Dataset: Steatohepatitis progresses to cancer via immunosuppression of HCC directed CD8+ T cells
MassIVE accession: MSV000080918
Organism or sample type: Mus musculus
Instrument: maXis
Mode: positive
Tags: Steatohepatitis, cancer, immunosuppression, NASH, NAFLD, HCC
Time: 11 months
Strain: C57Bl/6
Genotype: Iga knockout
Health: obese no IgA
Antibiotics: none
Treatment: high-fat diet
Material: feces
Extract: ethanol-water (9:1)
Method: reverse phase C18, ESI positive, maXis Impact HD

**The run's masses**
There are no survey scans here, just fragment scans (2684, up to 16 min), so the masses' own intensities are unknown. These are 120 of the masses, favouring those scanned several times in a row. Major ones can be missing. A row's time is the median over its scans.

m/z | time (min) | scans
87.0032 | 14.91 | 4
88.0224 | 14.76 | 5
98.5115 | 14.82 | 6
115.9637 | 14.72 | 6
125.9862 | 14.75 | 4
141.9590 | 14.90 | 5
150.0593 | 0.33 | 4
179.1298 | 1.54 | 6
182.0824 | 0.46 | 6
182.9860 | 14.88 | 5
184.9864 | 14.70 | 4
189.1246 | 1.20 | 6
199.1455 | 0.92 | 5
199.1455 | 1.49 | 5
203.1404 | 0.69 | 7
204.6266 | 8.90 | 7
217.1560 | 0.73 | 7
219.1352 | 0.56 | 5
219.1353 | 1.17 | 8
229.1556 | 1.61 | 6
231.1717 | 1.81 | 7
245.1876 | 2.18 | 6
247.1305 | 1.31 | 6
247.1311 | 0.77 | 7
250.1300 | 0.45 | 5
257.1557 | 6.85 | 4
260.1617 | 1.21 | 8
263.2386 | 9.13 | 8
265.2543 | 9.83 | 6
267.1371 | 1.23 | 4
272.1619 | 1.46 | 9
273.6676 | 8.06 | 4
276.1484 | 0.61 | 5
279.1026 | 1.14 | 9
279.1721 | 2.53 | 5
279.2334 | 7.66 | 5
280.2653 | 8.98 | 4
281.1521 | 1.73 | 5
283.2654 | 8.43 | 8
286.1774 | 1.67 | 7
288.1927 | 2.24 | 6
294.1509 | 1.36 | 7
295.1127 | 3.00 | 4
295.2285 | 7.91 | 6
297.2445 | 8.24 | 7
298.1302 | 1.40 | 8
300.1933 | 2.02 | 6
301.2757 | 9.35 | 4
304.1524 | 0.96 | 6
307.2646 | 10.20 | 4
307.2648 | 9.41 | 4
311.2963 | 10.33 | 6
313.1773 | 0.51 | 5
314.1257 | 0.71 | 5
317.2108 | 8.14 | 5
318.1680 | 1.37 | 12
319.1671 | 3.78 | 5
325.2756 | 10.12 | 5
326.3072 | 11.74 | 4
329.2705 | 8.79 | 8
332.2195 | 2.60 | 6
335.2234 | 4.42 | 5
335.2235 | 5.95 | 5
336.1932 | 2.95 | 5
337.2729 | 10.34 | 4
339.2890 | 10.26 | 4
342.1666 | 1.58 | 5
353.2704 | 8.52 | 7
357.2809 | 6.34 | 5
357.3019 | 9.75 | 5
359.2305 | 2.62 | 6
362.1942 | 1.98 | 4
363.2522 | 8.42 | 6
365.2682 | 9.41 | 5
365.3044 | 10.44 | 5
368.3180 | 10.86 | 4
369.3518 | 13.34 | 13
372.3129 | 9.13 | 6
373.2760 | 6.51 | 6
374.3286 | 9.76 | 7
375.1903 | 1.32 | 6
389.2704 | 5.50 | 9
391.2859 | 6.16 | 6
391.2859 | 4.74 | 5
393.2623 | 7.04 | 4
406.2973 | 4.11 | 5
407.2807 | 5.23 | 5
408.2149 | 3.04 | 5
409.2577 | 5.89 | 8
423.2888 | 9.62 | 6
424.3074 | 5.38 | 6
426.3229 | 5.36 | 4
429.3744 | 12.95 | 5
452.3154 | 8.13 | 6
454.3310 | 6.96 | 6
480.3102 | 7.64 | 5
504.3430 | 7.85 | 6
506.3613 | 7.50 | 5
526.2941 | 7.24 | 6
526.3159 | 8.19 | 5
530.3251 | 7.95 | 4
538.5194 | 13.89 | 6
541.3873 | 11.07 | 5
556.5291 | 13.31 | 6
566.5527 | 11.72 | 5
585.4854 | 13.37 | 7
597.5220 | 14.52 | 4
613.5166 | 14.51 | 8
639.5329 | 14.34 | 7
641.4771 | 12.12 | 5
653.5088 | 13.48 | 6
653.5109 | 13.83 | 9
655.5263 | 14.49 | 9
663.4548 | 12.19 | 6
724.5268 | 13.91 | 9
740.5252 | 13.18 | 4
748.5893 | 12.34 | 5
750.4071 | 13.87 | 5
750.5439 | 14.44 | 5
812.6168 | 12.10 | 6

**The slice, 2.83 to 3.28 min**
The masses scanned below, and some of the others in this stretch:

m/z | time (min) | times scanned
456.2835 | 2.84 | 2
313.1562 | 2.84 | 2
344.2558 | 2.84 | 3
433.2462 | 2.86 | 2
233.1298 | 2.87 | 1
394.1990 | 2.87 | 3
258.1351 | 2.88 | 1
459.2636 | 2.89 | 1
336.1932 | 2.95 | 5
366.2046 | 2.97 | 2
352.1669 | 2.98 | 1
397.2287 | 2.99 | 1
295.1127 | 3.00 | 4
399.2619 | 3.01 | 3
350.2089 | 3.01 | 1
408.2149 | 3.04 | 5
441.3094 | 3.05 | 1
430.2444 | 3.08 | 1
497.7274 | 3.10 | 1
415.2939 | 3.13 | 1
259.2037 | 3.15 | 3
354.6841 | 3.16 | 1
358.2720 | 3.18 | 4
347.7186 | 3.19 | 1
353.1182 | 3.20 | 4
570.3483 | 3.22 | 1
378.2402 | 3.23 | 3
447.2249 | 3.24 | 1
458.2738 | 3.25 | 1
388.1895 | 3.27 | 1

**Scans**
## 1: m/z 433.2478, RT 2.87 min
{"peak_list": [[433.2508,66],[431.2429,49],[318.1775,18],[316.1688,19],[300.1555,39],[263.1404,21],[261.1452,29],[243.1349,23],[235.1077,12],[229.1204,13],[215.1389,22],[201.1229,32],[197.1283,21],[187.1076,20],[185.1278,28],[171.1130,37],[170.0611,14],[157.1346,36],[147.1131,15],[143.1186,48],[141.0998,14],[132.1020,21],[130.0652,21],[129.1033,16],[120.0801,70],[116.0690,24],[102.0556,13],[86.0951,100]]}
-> Fragments with one fitting formula: 143.1186 C7H15N2O+, 132.1020 C6H14NO2+, 130.0652 C9H8N+, 120.0801 C8H10N+, 102.0556 C4H8NO2+. Commonly read as 130.0652 (indole methylene), 120.0801 (phenylalanine immonium), though other structures fit. No confident formula. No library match.

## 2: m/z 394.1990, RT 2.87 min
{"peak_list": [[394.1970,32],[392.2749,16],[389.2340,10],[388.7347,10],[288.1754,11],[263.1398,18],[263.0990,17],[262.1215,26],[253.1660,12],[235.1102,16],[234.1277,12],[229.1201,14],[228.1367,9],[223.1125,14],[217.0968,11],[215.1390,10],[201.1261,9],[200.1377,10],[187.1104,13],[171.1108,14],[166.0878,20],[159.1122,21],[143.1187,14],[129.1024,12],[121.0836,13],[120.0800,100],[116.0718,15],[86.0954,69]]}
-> Likely formula C19H27N3O6 ([M+H]+, ion C19H28N3O6+).
Ranked candidates for C19H27N3O6 [M+H]+: Leu-Asp-Phe, CC(C)CC(N)C(=O)NC(CC(=O)O)C(=O)NC(Cc1ccccc1)C(=O)O (0.19) | Asp-Leu-Phe, CC(C)CC(NC(=O)C(N)CC(=O)O)C(=O)NC(Cc1ccccc1)C(=O)O (0.17) | Leu-Phe-Asp, CC(C)CC(N)C(=O)NC(Cc1ccccc1)C(=O)NC(CC(=O)O)C(=O)O (0.04) | Phe-Asp-Leu, CC(C)CC(NC(=O)C(CC(=O)O)NC(=O)C(N)Cc1ccccc1)C(=O)O (0.04) | Asp-Ile-Phe, CCC(C)C(NC(=O)C(N)CC(=O)O)C(=O)NC(Cc1ccccc1)C(=O)O (0.04) | something else (0.52)
Peak formulas, by exact mass: 394.1970 precursor | 263.1398 C14H19N2O3+ | 262.1215 C18H16NO+ | 234.1277 C17H16N+ | 229.1201 C13H15N3O+• | 223.1125 C16H15O+ | 217.0968 C12H13N2O2+ | 215.1390 C10H19N2O3+ | 187.1104 C11H13N3+• | 159.1122 C7H15N2O2+ | 143.1187 C7H15N2O+ | 129.1024 C6H13N2O+ | 120.0800 C8H10N+

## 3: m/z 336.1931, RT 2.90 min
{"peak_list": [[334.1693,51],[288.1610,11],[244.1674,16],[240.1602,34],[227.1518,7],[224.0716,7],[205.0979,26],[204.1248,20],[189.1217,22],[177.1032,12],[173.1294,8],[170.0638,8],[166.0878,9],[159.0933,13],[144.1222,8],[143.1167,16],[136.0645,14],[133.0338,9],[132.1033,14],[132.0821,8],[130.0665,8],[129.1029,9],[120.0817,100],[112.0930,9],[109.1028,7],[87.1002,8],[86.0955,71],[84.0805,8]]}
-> Likely formula C17H25N3O4 ([M+H]+, ion C17H26N3O4+).
Ranked candidates for C17H25N3O4 [M+H]+: Gly-Leu-Phe, CC(C)CC(NC(=O)CN)C(=O)NC(Cc1ccccc1)C(=O)O (0.14) | Phe-Gly-Leu, CC(C)CC(NC(=O)CNC(=O)C(N)Cc1ccccc1)C(=O)O (0.13) | Leu-Gly-Phe, CC(C)CC(N)C(=O)NCC(=O)NC(Cc1ccccc1)C(=O)O (0.08) | Phe-Gly-Ile, CCC(C)C(NC(=O)CNC(=O)C(N)Cc1ccccc1)C(=O)O (0.06) | Ile-Gly-Phe, CCC(C)C(N)C(=O)NCC(=O)NC(Cc1ccccc1)C(=O)O (0.04) | something else (0.55)
Peak formulas, by exact mass: 240.1602 C13H22NO3+ loss of C4H4N2O | 205.0979 C11H13N2O2+ | 204.1248 C12H16N2O+• | 177.1032 C10H13N2O+ | 173.1294 C8H17N2O2+ | 129.1029 C6H13N2O+ | 120.0817 C8H10N+ | 86.0955 C5H12N+ | 84.0805 C5H10N+

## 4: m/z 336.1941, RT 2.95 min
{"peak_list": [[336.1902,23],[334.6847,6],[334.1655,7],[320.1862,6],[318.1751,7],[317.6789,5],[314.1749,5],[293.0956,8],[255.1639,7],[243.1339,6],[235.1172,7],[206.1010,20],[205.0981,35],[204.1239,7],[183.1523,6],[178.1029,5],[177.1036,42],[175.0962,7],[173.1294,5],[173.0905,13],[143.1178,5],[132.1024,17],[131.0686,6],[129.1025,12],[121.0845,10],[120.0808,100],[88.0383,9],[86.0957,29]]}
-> Likely formula C17H25N3O4 ([M+H]+, ion C17H26N3O4+).
Ranked candidates for C17H25N3O4 [M+H]+: Gly-Phe-Leu, CC(C)CC(NC(=O)C(Cc1ccccc1)NC(=O)CN)C(=O)O (0.19) | Gly-Phe-Ile, CCC(C)C(NC(=O)C(Cc1ccccc1)NC(=O)CN)C(=O)O (0.09) | something else (0.72)
Peak formulas, by exact mass: 336.1902 precursor | 243.1339 C11H19N2O4+ loss of C6H7N | 205.0981 C11H13N2O2+ | 204.1239 C9H18NO4+ | 175.0962 C8H15O4+ | 173.1294 C8H17N2O2+ | 143.1178 C7H15N2O+ | 132.1024 C6H14NO2+ | 129.1025 C6H13N2O+ | 120.0808 C8H10N+ | 86.0957 C5H12N+

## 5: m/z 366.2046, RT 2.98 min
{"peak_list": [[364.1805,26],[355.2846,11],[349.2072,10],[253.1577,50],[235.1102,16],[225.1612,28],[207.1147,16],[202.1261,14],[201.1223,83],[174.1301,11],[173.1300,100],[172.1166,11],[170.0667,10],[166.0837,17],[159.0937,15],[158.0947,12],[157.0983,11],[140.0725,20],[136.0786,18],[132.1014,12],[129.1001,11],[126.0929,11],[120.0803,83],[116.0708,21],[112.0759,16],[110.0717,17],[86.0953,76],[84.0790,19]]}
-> Likely formula C18H27N3O5 ([M+H]+, ion C18H28N3O5+).

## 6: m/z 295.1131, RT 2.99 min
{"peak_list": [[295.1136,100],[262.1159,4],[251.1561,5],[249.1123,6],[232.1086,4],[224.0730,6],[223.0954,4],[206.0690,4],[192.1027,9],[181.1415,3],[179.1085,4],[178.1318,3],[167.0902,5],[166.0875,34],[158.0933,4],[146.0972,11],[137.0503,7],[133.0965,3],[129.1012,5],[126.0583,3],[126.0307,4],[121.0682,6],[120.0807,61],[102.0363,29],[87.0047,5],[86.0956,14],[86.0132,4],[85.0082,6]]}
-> Fragments with one fitting formula: 146.0972 C10H12N+, 133.0965 C5H13N2O2+, 86.0956 C5H12N+. Commonly read as 86.0956 (leucine or isoleucine immonium), though other structures fit. No confident formula. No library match.

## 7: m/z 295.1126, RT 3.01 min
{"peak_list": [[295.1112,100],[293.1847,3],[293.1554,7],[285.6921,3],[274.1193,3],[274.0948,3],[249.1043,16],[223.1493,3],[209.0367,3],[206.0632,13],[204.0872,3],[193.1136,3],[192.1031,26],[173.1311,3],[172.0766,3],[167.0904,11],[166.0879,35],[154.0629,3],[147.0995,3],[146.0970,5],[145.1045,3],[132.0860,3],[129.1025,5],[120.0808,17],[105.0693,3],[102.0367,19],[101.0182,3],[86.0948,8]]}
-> Likely formula C14H18N2O3S ([M+H]+, ion C14H19N2O3S+). A better scan would help confirm this.
Peak formulas, by exact mass: 295.1112 precursor | 249.1043 C13H17N2OS+ loss of CH2O2 | 206.0632 C11H12NOS+ loss of C3H7NO2 | 192.1031 C11H14NO2+ | 172.0766 C11H10NO+ | 146.0970 C10H12N+ | 129.1025 C6H13N2O+ | 120.0808 C8H10N+ | 105.0693 C8H9+ | 102.0367 C4H8NS+

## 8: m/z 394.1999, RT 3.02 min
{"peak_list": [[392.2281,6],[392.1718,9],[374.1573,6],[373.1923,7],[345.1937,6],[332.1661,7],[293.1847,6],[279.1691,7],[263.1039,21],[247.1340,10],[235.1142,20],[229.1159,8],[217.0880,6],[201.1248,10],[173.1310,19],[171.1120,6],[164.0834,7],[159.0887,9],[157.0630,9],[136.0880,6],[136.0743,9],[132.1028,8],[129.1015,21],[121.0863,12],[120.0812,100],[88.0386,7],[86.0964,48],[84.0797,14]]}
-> Best ion formula, uncertain: C19H28N3O6+.
Ranked candidates for C19H27N3O6 [M+H]+: Leu-Asp-Phe, CC(C)CC(N)C(=O)NC(CC(=O)O)C(=O)NC(Cc1ccccc1)C(=O)O (0.15) | Asp-Leu-Phe, CC(C)CC(NC(=O)C(N)CC(=O)O)C(=O)NC(Cc1ccccc1)C(=O)O (0.10) | Phe-Asp-Leu, CC(C)CC(NC(=O)C(CC(=O)O)NC(=O)C(N)Cc1ccccc1)C(=O)O (0.05) | Leu-Phe-Asp, CC(C)CC(N)C(=O)NC(Cc1ccccc1)C(=O)NC(CC(=O)O)C(=O)O (0.04) | Phe-Asp-Ile, CCC(C)C(NC(=O)C(CC(=O)O)NC(=O)C(N)Cc1ccccc1)C(=O)O (0.04) | something else (0.62)
Peak formulas, by exact mass: 293.1847 C16H25N2O3+ | 279.1691 C15H23N2O3+ | 263.1039 C13H15N2O4+ | 247.1340 C15H19O3+ | 171.1120 C8H15N2O2+ | 132.1028 C6H14NO2+ | 129.1015 C6H13N2O+ | 120.0812 C8H10N+ | 88.0386 C3H6NO2+ | 86.0964 C5H12N+

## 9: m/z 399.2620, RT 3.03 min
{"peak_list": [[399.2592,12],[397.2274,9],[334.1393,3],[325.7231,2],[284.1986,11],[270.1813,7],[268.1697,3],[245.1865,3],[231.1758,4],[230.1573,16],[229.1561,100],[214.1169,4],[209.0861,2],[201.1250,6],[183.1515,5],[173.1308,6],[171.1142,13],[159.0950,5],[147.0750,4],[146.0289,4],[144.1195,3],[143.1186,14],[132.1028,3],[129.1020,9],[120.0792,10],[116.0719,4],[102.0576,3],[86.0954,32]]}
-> Likely formula C19H34N4O5 ([M+H]+, ion C19H35N4O5+). A better scan would help confirm this.
Ranked candidates for C19H34N4O5 [M+H]+: CCC(C)C(NC(=O)C1CCCN1C(=O)C(NC(=O)C(C)N)C(C)C)C(=O)O (0.11) | something else (0.89)
Peak formulas, by exact mass: 399.2592 precursor | 270.1813 C13H24N3O3+ | 229.1561 C11H21N2O3+ | 143.1186 C7H15N2O+ | 129.1020 C6H13N2O+

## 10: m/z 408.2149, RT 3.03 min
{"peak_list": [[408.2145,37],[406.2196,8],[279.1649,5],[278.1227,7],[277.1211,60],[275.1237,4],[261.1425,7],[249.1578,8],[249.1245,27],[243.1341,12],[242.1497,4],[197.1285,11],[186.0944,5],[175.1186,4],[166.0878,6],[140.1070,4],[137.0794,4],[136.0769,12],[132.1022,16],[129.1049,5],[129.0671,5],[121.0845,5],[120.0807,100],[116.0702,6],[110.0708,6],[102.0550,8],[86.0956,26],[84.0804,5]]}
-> Likely formula C20H29N3O6 ([M+H]+, ion C20H30N3O6+). Likely class: Polypeptides.
Peak formulas, by exact mass: 408.2145 precursor | 275.1237 C11H19N2O6+ | 249.1245 C13H17N2O3+ | 243.1341 C11H19N2O4+ | 242.1497 C11H20N3O3+ | 197.1285 C10H17N2O2+ | 140.1070 C8H14NO+ | 132.1022 C6H14NO2+ | 120.0807 C8H10N+ | 116.0702 C5H10NO2+ | 110.0708 C5H8N3+ | 102.0550 C4H8NO2+ | 86.0956 C5H12N+ | 84.0804 C5H10N+

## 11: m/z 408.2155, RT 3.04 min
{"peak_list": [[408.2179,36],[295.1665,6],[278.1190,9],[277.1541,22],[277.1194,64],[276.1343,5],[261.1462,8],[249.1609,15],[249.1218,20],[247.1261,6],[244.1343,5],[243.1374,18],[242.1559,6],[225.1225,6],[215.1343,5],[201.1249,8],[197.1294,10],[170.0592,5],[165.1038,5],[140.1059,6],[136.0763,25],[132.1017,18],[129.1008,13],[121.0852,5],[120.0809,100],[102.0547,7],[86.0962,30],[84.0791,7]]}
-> [M+H]+ of C20H29N3O6; a weak lead is Phe-Leu-Glu, CC(C)CC(NC(=O)C(N)Cc1ccccc1)C(=O)NC(CCC(=O)O)C(=O)O or something close to it.
Peak formulas, by exact mass: 295.1665 C15H23N2O4+ | 278.1190 C18H16NO2+ | 277.1541 C15H21N2O3+ | 277.1194 C14H17N2O4+ | 276.1343 C14H18N3O3+ | 249.1609 C14H21N2O2+ | 244.1343 C15H18NO2+ | 243.1374 C16H19O2+ | 225.1225 C11H17N2O3+ | 197.1294 C10H17N2O2+ | 170.0592 C11H8NO+ | 136.0763 C8H10NO+ | 132.1017 C6H14NO2+ | 120.0809 C8H10N+ | 102.0547 C4H8NO2+ | 86.0962 C5H12N+

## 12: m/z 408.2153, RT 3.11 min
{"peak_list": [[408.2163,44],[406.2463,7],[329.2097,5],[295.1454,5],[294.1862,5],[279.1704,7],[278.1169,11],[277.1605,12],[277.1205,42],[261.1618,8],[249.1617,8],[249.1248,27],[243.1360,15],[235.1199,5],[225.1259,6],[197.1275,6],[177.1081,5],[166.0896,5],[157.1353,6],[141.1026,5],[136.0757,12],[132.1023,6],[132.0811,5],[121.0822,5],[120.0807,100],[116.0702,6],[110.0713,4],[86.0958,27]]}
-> [M+H]+ of C20H29N3O6; a weak lead is Phe-Leu-Glu, CC(C)CC(NC(=O)C(N)Cc1ccccc1)C(=O)NC(CCC(=O)O)C(=O)O or something close to it.
Peak formulas, by exact mass: 408.2163 precursor | 295.1454 C18H19N2O2+ | 279.1704 C15H23N2O3+ | 278.1169 C18H16NO2+ | 277.1205 C17H15N3O+• | 249.1248 C13H17N2O3+ | 243.1360 C14H17N3O+• | 197.1275 C10H17N2O2+ | 141.1026 C7H13N2O+ | 136.0757 C8H10NO+ | 132.1023 C6H14NO2+ | 132.0811 C9H10N+ | 120.0807 C8H10N+ | 116.0702 C5H10NO2+ | 110.0713 C5H8N3+ | 86.0958 C5H12N+

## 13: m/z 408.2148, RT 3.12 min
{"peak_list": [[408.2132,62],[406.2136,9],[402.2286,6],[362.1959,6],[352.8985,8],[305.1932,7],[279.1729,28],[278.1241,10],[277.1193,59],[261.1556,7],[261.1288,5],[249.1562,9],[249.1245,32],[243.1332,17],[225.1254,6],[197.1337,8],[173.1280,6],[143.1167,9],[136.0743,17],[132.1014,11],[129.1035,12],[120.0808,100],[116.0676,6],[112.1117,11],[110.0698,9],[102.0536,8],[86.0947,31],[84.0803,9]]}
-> Likely formula C20H29N3O6 ([M+H]+, ion C20H30N3O6+).
Ranked candidates for C20H29N3O6 [M+H]+: Glu-Phe-Leu, CC(C)CC(NC(=O)C(Cc1ccccc1)NC(=O)C(N)CCC(=O)O)C(=O)O (0.06) | Phe-Glu-Ile, CCC(C)C(NC(=O)C(CCC(=O)O)NC(=O)C(N)Cc1ccccc1)C(=O)O (0.06) | Glu-Phe-Ile, CCC(C)C(NC(=O)C(Cc1ccccc1)NC(=O)C(N)CCC(=O)O)C(=O)O (0.04) | something else (0.84)
Peak formulas, by exact mass: 408.2132 precursor | 279.1729 C18H21N3+• | 277.1193 C14H17N2O4+ | 261.1288 C19H17O+ | 249.1245 C13H17N2O3+ | 243.1332 C11H19N2O4+ | 197.1337 C15H17+ | 173.1280 C8H17N2O2+ | 132.1014 C6H14NO2+ | 120.0808 C8H10N+ | 112.1117 C7H14N+ | 84.0803 C5H10N+

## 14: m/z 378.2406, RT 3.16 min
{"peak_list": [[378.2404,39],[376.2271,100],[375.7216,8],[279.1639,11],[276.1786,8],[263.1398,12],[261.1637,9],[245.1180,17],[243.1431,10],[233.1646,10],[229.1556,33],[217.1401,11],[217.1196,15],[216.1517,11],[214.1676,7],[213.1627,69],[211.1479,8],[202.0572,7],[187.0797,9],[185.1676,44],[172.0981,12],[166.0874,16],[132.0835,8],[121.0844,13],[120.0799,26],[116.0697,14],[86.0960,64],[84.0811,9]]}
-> Best ion formula, uncertain: C20H32N3O4+.
Ranked candidates for C20H31N3O4 [M+H]+: Val-Ile-Phe, CCC(C)C(NC(=O)C(N)C(C)C)C(=O)NC(Cc1ccccc1)C(=O)O (0.07) | Ile-Val-Phe, CCC(C)C(N)C(=O)NC(C(=O)NC(Cc1ccccc1)C(=O)O)C(C)C (0.05) | Leu-Val-Phe, CC(C)CC(N)C(=O)NC(C(=O)NC(Cc1ccccc1)C(=O)O)C(C)C (0.05) | Val-Leu-Phe, CC(C)CC(NC(=O)C(N)C(C)C)C(=O)NC(Cc1ccccc1)C(=O)O (0.05) | something else (0.78)
Peak formulas, by exact mass: 378.2404 precursor | 263.1398 C14H19N2O3+ | 245.1180 C15H17O3+ | 233.1646 C14H21N2O+ | 229.1556 C11H21N2O3+ | 217.1196 C9H17N2O4+ | 216.1517 C15H20O+• | 213.1627 C16H21+ | 211.1479 C16H19+ | 120.0799 C8H10N+ | 116.0697 C5H10NO2+ | 86.0960 C5H12N+ | 84.0811 C5H10N+

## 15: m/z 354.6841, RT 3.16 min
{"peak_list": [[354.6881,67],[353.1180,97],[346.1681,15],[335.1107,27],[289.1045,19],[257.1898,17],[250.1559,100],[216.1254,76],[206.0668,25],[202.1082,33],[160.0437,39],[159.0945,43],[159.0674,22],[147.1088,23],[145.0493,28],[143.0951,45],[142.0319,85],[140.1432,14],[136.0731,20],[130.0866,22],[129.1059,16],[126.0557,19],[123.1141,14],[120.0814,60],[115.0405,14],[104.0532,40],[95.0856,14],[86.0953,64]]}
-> Fragments with one fitting formula: 140.1432 C9H18N+, 130.0866 C6H12NO2+, 126.0557 C6H8NO2+, 120.0814 C8H10N+, 95.0856 C7H11+. Commonly read as 120.0814 (phenylalanine immonium), though other structures fit. No confident formula. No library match.

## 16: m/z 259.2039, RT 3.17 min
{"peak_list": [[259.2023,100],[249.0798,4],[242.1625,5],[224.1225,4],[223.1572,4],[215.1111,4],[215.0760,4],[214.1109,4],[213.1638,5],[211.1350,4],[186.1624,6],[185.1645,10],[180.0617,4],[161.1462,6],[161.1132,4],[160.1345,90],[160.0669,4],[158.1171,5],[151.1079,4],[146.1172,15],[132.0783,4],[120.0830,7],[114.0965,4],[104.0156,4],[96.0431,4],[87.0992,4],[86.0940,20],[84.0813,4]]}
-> Best ion formula, uncertain: C13H27N2O3+. A better scan would help confirm this.

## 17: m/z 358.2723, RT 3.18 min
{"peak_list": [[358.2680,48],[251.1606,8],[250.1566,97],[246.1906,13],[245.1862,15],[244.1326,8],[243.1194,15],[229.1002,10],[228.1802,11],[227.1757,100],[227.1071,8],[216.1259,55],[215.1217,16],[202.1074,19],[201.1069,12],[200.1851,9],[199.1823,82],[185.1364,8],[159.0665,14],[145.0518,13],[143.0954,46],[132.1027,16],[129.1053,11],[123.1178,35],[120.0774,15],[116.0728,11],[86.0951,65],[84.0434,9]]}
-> Ion formula C18H36N3O4+; adduct and structure open. A better scan would help confirm this.

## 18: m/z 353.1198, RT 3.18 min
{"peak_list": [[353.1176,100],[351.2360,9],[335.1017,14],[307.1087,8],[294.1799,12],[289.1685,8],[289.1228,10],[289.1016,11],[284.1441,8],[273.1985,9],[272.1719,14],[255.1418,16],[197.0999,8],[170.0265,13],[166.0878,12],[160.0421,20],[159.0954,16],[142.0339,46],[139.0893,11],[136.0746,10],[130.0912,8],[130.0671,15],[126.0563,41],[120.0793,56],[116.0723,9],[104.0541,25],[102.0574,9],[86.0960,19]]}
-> Best ion formula, uncertain: C16H21N2O5S+. A better scan would help confirm this.

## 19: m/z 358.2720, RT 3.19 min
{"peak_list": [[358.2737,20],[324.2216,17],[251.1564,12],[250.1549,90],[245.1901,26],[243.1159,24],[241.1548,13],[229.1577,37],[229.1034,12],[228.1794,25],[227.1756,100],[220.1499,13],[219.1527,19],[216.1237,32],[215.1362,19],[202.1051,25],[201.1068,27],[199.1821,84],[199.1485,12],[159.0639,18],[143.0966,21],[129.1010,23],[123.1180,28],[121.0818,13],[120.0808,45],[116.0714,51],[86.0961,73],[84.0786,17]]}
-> Ion formula C18H36N3O4+; adduct and structure open. A better scan would help confirm this.

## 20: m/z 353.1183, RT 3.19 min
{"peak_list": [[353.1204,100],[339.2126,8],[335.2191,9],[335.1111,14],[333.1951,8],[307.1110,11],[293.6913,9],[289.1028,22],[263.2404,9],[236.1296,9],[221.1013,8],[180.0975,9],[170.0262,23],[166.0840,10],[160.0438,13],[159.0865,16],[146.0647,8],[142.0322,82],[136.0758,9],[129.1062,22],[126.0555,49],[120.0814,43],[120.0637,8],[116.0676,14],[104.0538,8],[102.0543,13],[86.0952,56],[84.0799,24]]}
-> Precursor loses CH2O2 to 307.1110. Fragments with one fitting formula: 136.0758 C8H10NO+, 126.0555 C6H8NO2+, 120.0814 C8H10N+, 102.0543 C4H8NO2+, 84.0799 C5H10N+. Commonly read as 120.0814 (phenylalanine immonium), 84.0799 (lysine or pipecolate immonium), though other structures fit. No confident formula. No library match.

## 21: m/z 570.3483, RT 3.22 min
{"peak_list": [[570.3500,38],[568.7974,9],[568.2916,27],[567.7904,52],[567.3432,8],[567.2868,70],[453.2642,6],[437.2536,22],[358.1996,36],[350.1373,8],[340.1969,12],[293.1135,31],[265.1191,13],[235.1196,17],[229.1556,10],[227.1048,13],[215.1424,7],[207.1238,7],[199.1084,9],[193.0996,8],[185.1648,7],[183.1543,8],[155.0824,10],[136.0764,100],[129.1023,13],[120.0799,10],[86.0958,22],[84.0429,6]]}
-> Fragments with one fitting formula: 136.0764 C8H10NO+, 120.0799 C8H10N+, 86.0958 C5H12N+. Commonly read as 136.0764 (tyrosine immonium), 86.0958 (leucine or isoleucine immonium), though other structures fit. No confident formula. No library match.

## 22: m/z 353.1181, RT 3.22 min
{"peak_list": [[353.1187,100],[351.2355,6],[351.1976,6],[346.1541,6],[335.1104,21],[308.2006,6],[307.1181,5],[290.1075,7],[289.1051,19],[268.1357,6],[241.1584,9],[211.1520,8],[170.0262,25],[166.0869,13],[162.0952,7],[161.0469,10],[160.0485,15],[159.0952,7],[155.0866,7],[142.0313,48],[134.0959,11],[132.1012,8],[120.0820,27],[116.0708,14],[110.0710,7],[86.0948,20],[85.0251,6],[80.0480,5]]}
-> Best ion formula, uncertain: C16H21N2O5S+. A better scan would help confirm this.

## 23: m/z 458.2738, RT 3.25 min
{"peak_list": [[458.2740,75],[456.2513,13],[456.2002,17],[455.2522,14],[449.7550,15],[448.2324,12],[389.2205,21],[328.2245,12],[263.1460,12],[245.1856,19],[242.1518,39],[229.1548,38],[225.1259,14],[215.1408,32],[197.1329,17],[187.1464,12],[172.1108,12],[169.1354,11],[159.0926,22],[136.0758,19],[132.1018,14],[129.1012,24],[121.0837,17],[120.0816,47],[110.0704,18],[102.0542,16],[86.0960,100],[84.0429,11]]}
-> Fragments with one fitting formula: 136.0758 C8H10NO+, 120.0816 C8H10N+, 110.0704 C5H8N3+, 102.0542 C4H8NO2+, 86.0960 C5H12N+. Commonly read as 136.0758 (tyrosine immonium), 120.0816 (phenylalanine immonium), 110.0704 (histidine immonium), though other structures fit. No confident formula. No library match.

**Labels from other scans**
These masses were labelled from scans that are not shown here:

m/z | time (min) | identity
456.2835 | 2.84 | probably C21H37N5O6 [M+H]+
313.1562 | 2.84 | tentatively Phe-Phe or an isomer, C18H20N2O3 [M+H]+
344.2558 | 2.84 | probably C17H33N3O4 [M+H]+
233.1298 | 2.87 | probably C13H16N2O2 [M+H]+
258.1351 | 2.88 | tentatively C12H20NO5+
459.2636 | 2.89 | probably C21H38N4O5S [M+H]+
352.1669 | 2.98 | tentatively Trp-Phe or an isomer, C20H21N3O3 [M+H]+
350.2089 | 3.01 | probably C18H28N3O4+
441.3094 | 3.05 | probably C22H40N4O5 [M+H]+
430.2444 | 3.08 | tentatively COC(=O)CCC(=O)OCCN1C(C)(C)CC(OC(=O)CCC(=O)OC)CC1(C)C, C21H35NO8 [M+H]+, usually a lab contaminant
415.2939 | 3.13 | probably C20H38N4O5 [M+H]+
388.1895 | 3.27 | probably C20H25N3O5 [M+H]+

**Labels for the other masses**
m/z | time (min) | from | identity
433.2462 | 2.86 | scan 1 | unknown
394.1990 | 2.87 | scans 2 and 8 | probably C19H27N3O6 [M+H]+
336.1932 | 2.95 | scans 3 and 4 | probably C17H25N3O4 [M+H]+
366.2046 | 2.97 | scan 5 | probably C18H27N3O5 [M+H]+
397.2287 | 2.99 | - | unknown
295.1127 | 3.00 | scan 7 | probably C14H18N2O3S [M+H]+
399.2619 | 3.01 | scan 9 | probably C19H34N4O5 [M+H]+
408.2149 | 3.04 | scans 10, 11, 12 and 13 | tentatively Phe-Leu-Glu or an isomer, C20H29N3O6 [M+H]+
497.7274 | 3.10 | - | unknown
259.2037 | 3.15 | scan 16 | tentatively C13H27N2O3+
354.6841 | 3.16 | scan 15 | unknown
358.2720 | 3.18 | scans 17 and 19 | probably C18H36N3O4+
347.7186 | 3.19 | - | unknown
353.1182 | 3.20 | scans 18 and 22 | tentatively C16H21N2O5S+
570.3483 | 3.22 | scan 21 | unknown
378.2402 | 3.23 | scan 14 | tentatively C20H32N3O4+
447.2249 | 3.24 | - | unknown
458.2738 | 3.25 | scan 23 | unknown